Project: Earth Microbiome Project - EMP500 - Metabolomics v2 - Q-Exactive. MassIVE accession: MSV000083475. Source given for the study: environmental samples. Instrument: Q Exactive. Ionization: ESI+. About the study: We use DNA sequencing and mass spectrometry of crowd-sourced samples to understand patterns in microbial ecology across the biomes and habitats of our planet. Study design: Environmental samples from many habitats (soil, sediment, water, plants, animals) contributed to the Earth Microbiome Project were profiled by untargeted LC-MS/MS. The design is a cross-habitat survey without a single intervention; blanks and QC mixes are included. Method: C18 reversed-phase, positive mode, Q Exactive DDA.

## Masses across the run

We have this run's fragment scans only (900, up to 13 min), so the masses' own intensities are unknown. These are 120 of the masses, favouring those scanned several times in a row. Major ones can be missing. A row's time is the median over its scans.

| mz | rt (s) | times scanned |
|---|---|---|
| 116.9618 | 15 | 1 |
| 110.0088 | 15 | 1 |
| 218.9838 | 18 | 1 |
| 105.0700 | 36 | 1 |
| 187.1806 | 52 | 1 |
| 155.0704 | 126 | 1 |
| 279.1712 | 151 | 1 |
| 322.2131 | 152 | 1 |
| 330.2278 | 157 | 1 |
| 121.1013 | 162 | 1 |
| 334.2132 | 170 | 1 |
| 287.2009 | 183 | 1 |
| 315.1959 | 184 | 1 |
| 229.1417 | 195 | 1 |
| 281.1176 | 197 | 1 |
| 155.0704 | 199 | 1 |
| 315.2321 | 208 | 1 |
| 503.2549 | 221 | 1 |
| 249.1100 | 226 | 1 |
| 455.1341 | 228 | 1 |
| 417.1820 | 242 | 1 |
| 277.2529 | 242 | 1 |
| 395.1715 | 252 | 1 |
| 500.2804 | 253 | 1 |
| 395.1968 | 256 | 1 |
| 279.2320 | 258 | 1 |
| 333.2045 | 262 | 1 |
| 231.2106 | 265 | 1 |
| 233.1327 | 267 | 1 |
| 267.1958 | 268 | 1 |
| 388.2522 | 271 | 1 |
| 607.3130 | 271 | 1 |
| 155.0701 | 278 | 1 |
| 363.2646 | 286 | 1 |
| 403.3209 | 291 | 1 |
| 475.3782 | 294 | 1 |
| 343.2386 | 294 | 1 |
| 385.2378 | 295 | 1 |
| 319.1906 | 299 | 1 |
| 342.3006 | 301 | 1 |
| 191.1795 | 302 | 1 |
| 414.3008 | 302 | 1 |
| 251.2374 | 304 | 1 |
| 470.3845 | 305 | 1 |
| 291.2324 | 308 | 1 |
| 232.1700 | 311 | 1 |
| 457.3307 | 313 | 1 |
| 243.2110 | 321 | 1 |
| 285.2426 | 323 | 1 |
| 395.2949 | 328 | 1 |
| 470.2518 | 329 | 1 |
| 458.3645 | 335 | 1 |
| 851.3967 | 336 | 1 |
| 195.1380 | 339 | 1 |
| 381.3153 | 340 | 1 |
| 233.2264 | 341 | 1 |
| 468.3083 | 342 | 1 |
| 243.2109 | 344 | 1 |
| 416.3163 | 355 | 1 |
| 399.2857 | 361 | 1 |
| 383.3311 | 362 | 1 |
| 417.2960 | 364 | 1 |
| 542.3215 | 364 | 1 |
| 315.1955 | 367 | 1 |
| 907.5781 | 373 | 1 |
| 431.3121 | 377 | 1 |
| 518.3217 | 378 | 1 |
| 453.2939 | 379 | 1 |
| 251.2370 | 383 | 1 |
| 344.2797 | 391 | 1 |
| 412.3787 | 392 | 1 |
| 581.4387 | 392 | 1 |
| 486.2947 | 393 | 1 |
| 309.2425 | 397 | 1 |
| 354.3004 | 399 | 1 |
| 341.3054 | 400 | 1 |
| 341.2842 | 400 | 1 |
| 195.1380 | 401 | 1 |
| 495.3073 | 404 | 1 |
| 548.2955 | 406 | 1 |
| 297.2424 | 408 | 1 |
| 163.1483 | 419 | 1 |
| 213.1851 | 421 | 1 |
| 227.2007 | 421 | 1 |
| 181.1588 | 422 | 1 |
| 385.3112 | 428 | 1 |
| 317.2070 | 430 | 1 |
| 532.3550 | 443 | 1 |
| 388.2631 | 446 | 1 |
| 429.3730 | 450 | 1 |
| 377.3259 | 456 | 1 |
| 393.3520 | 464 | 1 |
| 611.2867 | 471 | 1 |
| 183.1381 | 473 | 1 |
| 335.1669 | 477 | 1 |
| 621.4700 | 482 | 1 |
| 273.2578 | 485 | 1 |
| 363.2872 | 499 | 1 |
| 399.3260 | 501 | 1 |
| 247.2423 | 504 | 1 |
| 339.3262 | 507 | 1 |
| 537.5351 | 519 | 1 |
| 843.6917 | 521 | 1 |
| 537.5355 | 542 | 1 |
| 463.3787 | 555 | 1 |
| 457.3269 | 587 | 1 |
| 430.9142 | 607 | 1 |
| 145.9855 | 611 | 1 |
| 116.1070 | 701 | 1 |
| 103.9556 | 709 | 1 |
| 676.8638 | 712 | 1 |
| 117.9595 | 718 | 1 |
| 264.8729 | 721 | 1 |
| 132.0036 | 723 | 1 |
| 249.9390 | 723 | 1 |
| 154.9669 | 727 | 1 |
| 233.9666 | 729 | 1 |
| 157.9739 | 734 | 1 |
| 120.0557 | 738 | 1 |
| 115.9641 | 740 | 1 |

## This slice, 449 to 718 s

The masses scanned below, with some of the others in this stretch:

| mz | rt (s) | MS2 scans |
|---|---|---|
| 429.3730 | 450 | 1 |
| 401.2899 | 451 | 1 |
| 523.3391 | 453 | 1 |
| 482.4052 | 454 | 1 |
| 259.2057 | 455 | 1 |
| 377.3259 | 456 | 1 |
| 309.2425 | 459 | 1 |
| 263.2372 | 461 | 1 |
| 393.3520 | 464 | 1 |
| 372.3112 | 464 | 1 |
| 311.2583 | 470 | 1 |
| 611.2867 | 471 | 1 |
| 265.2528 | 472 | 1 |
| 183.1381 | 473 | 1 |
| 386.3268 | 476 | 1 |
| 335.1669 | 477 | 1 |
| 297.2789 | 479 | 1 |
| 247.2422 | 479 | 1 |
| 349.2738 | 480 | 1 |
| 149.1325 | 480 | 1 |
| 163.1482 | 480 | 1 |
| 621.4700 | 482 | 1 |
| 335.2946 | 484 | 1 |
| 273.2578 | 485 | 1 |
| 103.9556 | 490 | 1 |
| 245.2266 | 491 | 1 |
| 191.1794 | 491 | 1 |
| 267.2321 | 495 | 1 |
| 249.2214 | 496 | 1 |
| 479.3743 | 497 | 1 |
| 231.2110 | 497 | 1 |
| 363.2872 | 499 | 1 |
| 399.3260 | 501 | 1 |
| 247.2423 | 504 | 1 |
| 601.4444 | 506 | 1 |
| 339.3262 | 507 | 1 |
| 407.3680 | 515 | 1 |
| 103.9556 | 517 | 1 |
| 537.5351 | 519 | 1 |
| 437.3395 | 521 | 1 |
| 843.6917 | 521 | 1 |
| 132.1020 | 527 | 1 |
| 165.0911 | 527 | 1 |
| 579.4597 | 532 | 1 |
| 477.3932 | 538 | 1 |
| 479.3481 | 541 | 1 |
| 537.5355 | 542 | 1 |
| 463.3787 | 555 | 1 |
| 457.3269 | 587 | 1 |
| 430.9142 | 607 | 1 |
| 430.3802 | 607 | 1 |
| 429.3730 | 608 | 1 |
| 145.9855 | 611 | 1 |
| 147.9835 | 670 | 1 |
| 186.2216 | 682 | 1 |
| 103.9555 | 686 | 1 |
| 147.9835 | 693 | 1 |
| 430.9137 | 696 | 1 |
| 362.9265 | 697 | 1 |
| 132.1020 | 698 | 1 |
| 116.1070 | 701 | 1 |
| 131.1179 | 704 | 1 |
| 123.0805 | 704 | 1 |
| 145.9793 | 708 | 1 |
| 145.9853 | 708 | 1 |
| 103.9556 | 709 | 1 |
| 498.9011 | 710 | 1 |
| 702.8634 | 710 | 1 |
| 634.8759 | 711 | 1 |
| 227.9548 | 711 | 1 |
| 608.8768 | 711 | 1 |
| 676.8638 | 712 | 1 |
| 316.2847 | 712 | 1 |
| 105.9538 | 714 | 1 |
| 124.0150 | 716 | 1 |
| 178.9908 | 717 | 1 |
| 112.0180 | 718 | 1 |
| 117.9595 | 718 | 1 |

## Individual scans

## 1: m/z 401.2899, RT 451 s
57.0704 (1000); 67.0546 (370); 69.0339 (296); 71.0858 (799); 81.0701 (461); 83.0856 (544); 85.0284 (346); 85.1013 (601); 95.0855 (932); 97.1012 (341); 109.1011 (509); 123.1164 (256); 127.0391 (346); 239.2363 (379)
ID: Level 3: related to the [M+H]+ ion of Ascorbyl palmitate, CCCCCCCCCCCCCCCC(=O)OCC(O)C1OC(=O)C(O)=C1O, with +H2 -O (-13.9793 Da). Likely C22H40O6, observed as [M+H]+. Likely change: a carbonyl reduced to CH2. Treat the relationship as a lead only.
Peaks:
  57.0704 C4H9+
  67.0546 C5H7+
  69.0339 C4H5O+
  71.0858 C5H11+
  81.0701 C6H9+
  83.0856 C6H11+
  85.0284 C4H5O2+
  85.1013 C6H13+
  95.0855 C7H11+
  97.1012 C7H13+
  109.1011 C8H13+
  123.1164 C9H15+
  127.0391 C6H7O3+
  239.2363 C16H31O+

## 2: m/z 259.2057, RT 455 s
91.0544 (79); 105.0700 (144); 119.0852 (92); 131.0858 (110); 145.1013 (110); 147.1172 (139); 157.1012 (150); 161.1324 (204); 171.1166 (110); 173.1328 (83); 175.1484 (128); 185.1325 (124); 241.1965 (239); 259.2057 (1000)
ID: Composition C18H27O+; not identified further. Confidence 1.00. Likely class: Fatty Acyls.
Peaks:
  91.0544 C7H7+
  105.0700 C8H9+
  119.0852 C9H11+
  131.0858 C10H11+
  145.1013 C11H13+
  147.1172 C11H15+
  157.1012 C12H13+
  161.1324 C12H17+ loss of C6H10O
  171.1166 C13H15+ loss of C5H12O
  173.1328 C13H17+ loss of C5H10O
  175.1484 C13H19+ loss of C5H8O
  185.1325 C14H17+ loss of C4H10O
  259.2057 C18H27O+ (precursor)

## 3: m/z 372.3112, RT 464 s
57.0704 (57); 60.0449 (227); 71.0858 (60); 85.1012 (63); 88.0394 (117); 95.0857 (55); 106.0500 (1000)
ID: Ser-C18:0, C21H41NO4, [M+H]+, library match (level 2). SMILES CCCCCCCCCCCCCCCCCC(=O)NC(CO)C(=O)O Chain isomers are possible.
Peaks:
  57.0704 C4H9+
  60.0449 C2H6NO+
  85.1012 C6H13+
  88.0394 C3H6NO2+
  106.0500 C3H8NO3+

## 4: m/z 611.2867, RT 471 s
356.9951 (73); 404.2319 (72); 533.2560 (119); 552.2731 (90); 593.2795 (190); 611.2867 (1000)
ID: Ion formula probably C35H39N4O6+. Confidence 0.90. Likely class: Tetrapyrroles and derivatives.
Ranked candidates for C35H38N4O6 [M+H]+:
  0.22 CC=C1c2cc3[nH]c4c(c5nc(cc6nc(cc([nH]2)C1C)C(C(C)O)=C6C)C(C)C5CCC(=O)O)C(C(=O)OC)=C(O)c4c3C
  0.12 C=Cc1c2[nH]c(c1C=O)C=C1NC(C3=c4[nH]c(c(C)c4=C(O)C3C(=O)OC)C=c3[nH]c(c(C)c3CC)=C2)C(CCC(=O)O)C1C
  0.05 C=Cc1c2[nH]c(c1C)C=c1[nH]c(c(CCC(=O)O)c1C)=Cc1[nH]c(c(C)c1CCC(=O)O)C=c1[nH]c(c(C)c1CCC(=O)O)=C2
  0.61 none of these
Peaks:
  404.2319 C22H32N2O5+•
  533.2560 C33H33N4O3+ loss of C2H6O3
  611.2867 C35H39N4O6+ (precursor)

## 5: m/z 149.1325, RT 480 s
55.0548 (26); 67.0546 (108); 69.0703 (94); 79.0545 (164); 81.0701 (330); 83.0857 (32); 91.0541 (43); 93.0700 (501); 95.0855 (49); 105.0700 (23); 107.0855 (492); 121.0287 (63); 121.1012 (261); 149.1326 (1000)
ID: Composition C11H17+; not identified further. Confidence 1.00.
Peaks:
  55.0548 C4H7+ loss of C7H10
  67.0546 C5H7+ loss of C6H10
  69.0703 C5H9+ loss of C6H8
  79.0545 C6H7+ loss of C5H10
  81.0701 C6H9+ loss of C5H8
  83.0857 C6H11+ loss of C5H6
  91.0541 C7H7+ loss of C4H10
  93.0700 C7H9+ loss of C4H8
  95.0855 C7H11+ loss of C4H6
  105.0700 C8H9+ loss of C3H8
  107.0855 C8H11+ loss of C3H6
  149.1326 C11H17+ (precursor)

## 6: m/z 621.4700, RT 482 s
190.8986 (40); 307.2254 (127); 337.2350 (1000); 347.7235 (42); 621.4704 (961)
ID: Ion formula probably C35H66NaO7+.
Peaks:
  307.2254 C17H32NaO3+
  337.2350 C18H34NaO4+
  621.4704 C35H66NaO7+ (precursor)

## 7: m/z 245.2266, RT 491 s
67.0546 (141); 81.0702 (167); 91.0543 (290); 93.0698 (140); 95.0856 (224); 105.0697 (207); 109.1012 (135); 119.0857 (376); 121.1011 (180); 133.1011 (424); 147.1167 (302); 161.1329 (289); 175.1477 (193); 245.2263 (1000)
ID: Composition C18H29+; not identified further. Confidence 1.00.
Peaks:
  67.0546 C5H7+
  81.0702 C6H9+
  91.0543 C7H7+
  93.0698 C7H9+
  95.0856 C7H11+
  105.0697 C8H9+
  109.1012 C8H13+
  119.0857 C9H11+
  133.1011 C10H13+
  147.1167 C11H15+ loss of C7H14
  161.1329 C12H17+ loss of C6H12
  175.1477 C13H19+ loss of C5H10
  245.2263 C18H29+ (precursor)

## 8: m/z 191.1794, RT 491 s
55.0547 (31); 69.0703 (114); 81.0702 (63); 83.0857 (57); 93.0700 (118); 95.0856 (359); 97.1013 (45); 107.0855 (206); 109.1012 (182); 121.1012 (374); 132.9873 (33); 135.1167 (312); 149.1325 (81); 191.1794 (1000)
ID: Composition C14H23+; not identified further. Confidence 1.00.
Peaks:
  55.0547 C4H7+
  69.0703 C5H9+
  81.0702 C6H9+
  83.0857 C6H11+
  93.0700 C7H9+ loss of C7H14
  95.0856 C7H11+ loss of C7H12
  97.1013 C7H13+ loss of C7H10
  107.0855 C8H11+ loss of C6H12
  109.1012 C8H13+ loss of C6H10
  135.1167 C10H15+ loss of C4H8
  149.1325 C11H17+ loss of C3H6
  191.1794 C14H23+ (precursor)

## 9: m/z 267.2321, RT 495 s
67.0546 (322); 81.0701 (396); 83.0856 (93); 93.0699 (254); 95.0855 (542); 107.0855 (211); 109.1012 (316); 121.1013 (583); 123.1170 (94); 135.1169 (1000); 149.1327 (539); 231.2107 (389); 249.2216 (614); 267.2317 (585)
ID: Composition C17H31O2+; not identified further. Confidence 1.00.
Peaks:
  67.0546 C5H7+
  81.0701 C6H9+
  83.0856 C6H11+
  93.0699 C7H9+
  95.0855 C7H11+
  107.0855 C8H11+
  109.1012 C8H13+
  123.1170 C9H15+
  135.1169 C10H15+
  149.1327 C11H17+
  231.2107 C17H27+ loss of 2 H2O
  249.2216 C17H29O+ loss of H2O
  267.2317 C17H31O2+ (precursor)

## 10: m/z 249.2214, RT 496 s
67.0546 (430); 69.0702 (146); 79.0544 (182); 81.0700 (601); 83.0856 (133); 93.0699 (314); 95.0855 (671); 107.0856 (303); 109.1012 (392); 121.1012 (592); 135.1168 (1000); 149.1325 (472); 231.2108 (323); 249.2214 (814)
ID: Composition C17H29O+; not identified further. Confidence 1.00.
Peaks:
  67.0546 C5H7+
  69.0702 C5H9+
  79.0544 C6H7+
  81.0700 C6H9+
  83.0856 C6H11+
  93.0699 C7H9+
  95.0855 C7H11+
  107.0856 C8H11+
  109.1012 C8H13+
  135.1168 C10H15+
  149.1325 C11H17+
  231.2108 C17H27+ loss of H2O
  249.2214 C17H29O+ (precursor)

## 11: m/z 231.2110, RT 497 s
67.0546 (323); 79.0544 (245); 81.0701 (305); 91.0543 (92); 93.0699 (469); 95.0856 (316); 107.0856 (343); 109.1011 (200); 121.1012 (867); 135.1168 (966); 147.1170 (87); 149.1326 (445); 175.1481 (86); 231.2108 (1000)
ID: Composition C17H27+; not identified further. Confidence 1.00.
Peaks:
  67.0546 C5H7+
  79.0544 C6H7+
  81.0701 C6H9+
  91.0543 C7H7+
  93.0699 C7H9+
  95.0856 C7H11+
  107.0856 C8H11+
  109.1011 C8H13+
  135.1168 C10H15+ loss of C7H12
  147.1170 C11H15+ loss of C6H12
  149.1326 C11H17+ loss of C6H10
  175.1481 C13H19+ loss of C4H8
  231.2108 C17H27+ (precursor)

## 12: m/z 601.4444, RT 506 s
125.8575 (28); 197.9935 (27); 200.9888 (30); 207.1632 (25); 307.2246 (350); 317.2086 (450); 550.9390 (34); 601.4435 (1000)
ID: Ion formula probably C35H62NaO6+. Confidence 0.50.
Peaks:
  307.2246 C17H32NaO3+
  317.2086 C18H30NaO3+
  601.4435 C35H62NaO6+ (precursor)

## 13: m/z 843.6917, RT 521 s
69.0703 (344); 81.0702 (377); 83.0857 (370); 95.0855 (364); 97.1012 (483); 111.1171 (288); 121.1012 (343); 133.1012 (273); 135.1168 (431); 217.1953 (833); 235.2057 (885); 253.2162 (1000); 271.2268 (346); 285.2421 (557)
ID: Small ions: 135.1168 C10H15+, 133.1012 C10H13+, 111.1171 C8H15+, 97.1012 C7H13+, 95.0855 C7H11+, 83.0857 C6H11+, 81.0702 C6H9+, 69.0703 C5H9+.

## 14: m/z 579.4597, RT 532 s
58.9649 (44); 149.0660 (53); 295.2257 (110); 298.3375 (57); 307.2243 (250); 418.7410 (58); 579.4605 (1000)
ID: Ion formula probably C33H64NaO6+. This scan alone may not settle the call.

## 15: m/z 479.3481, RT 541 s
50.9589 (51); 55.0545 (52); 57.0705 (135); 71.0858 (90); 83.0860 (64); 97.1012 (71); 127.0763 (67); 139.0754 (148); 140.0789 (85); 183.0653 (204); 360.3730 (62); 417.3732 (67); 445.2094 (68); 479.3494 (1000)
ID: Ion formula probably C30H48NaO3+. Another ion of the same compound would help confirm this.

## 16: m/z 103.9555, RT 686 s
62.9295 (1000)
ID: Reads as inorganic or metal-containing ion. Confidence 0.65.

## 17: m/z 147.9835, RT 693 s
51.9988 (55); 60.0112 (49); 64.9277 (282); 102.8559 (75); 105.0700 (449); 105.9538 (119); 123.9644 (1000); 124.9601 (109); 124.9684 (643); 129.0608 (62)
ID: Reads as inorganic or metal-containing ion. Confidence 0.80.

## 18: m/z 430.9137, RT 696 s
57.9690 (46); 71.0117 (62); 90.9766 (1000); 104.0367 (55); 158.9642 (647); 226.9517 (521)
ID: Reads as salt cluster ion. Confidence 0.84.

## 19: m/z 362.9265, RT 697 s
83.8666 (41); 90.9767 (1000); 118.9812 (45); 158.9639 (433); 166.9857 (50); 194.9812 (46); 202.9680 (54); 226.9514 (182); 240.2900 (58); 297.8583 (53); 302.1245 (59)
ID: Reads as salt cluster ion. Confidence 0.80.

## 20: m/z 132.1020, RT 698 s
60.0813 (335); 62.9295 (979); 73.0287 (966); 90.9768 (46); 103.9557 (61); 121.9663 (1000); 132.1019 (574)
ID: Ion C6H14NO2+, likely [M]+ of C6H14NO2; structure open. Much of the strong signal is not assigned to this ion.

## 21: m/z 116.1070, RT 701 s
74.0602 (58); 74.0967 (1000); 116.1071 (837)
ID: Composition C6H14NO+; not identified further. Confidence 1.00.
Peaks:
  74.0602 C3H8NO+ loss of C3H6
  74.0967 C4H12N+ loss of C2H2O
  116.1071 C6H14NO+ (precursor)

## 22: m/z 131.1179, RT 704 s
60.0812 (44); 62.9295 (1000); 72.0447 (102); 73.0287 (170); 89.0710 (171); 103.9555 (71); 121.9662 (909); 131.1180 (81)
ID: Ion formula probably C6H15N2O+. Another ion of the same compound would help confirm this. Much of the strong signal is not assigned to this ion.

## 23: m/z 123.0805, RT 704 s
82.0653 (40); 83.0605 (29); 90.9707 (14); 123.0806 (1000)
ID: Ion formula probably C8H11O+. This scan alone may not settle the call.

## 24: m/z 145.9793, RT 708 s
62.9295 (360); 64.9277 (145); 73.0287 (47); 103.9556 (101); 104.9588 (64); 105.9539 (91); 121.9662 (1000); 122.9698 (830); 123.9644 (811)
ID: Reads as inorganic or metal-containing ion. Confidence 0.80.

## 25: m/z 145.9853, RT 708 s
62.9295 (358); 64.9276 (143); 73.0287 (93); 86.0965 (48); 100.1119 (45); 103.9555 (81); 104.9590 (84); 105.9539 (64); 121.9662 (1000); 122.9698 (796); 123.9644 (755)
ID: Reads as inorganic or metal-containing ion. Confidence 0.80.

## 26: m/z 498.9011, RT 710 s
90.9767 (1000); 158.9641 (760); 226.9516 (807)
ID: Reads as salt cluster ion. Confidence 0.96.

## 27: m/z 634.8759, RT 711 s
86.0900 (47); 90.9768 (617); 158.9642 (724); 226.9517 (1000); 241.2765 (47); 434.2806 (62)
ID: Reads as salt cluster ion. Confidence 0.80.

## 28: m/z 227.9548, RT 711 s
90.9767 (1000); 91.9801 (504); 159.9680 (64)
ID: Reads as inorganic or metal-containing ion. Confidence 0.80.

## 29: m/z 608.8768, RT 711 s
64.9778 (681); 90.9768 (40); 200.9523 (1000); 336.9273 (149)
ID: Reads as inorganic or metal-containing ion. Confidence 0.80.

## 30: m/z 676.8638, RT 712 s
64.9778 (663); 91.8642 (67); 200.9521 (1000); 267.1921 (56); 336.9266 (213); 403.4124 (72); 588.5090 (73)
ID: Reads as inorganic or metal-containing ion. Confidence 0.80.

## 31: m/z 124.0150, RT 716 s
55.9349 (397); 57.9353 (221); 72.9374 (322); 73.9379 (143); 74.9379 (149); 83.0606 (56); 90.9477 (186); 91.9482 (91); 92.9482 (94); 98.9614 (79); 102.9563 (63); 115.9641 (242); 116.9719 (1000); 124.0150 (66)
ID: Reads as inorganic or metal-containing ion. Confidence 0.80.

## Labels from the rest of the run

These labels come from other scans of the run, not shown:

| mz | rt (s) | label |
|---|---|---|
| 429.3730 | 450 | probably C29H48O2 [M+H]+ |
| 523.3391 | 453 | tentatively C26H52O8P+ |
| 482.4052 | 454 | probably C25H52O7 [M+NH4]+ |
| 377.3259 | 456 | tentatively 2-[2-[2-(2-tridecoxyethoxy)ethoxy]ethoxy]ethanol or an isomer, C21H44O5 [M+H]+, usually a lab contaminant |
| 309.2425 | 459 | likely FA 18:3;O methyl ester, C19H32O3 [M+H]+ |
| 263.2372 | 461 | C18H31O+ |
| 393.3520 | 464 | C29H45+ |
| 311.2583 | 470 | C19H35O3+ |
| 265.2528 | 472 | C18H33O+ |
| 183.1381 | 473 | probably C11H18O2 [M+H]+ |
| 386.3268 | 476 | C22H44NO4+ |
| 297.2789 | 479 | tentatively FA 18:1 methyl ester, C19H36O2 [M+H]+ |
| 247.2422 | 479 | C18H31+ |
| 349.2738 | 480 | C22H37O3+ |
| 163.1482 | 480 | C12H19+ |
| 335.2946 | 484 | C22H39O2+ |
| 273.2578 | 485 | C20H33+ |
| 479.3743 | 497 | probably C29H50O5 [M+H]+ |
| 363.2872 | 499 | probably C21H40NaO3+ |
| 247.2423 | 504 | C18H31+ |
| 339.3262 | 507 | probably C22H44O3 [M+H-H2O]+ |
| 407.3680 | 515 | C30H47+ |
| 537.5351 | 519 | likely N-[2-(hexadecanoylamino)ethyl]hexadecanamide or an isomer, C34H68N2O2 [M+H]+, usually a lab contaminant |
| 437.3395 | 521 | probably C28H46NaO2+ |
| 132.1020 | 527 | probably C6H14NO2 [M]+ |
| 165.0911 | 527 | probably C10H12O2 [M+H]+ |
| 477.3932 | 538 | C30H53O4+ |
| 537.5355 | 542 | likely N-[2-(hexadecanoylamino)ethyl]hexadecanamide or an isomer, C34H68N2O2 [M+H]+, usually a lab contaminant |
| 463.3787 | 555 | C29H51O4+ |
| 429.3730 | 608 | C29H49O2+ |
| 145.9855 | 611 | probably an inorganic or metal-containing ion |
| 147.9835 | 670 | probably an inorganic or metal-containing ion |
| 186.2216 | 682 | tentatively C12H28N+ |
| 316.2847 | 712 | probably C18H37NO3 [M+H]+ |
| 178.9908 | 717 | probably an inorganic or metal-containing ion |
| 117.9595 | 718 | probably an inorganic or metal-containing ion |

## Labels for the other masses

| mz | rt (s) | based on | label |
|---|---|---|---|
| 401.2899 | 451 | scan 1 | probably C22H40O6 [M+H]+ |
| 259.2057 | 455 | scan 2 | C18H27O+ |
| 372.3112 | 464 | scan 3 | putatively Ser-C18:0 or an isomer, C21H41NO4 [M+H]+ |
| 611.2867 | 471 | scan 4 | tentatively C35H39N4O6+ |
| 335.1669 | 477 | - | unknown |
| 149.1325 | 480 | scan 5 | C11H17+ |
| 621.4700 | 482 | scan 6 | tentatively C35H66NaO7+ |
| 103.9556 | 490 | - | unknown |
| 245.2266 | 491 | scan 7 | C18H29+ |
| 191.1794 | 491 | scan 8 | C14H23+ |
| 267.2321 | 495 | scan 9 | C17H31O2+ |
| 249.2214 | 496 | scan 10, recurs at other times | C17H29O+ (perhaps background, or a peak's tail) |
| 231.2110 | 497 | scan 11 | C17H27+ |
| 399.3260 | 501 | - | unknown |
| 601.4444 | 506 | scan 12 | tentatively C35H62NaO6+ |
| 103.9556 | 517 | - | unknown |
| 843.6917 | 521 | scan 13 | unknown |
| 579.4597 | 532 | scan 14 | tentatively C33H64NaO6+ |
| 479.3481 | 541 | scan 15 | tentatively C30H48NaO3+ |
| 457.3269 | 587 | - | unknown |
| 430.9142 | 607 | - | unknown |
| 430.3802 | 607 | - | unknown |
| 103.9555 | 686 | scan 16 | probably an inorganic or metal-containing ion |
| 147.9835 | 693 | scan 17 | probably an inorganic or metal-containing ion |
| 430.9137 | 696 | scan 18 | probably a salt cluster ion |
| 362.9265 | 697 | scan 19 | probably a salt cluster ion |
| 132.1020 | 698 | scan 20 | probably C6H14NO2 [M]+ (the spectrum may be mixed) |
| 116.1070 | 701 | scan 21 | C6H14NO+ |
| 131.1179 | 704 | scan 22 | tentatively C6H15N2O+ (the spectrum may be mixed) |
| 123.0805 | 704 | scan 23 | tentatively C8H11O+ |
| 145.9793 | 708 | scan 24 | probably an inorganic or metal-containing ion |
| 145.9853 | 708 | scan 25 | probably an inorganic or metal-containing ion |
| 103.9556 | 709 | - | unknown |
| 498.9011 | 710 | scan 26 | probably a salt cluster ion |
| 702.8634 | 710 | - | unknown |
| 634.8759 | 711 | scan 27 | probably a salt cluster ion |
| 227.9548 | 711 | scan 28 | probably an inorganic or metal-containing ion |
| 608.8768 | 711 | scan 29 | probably an inorganic or metal-containing ion |
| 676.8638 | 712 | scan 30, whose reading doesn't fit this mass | unknown |
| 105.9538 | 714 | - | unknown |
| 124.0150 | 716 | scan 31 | probably an inorganic or metal-containing ion |
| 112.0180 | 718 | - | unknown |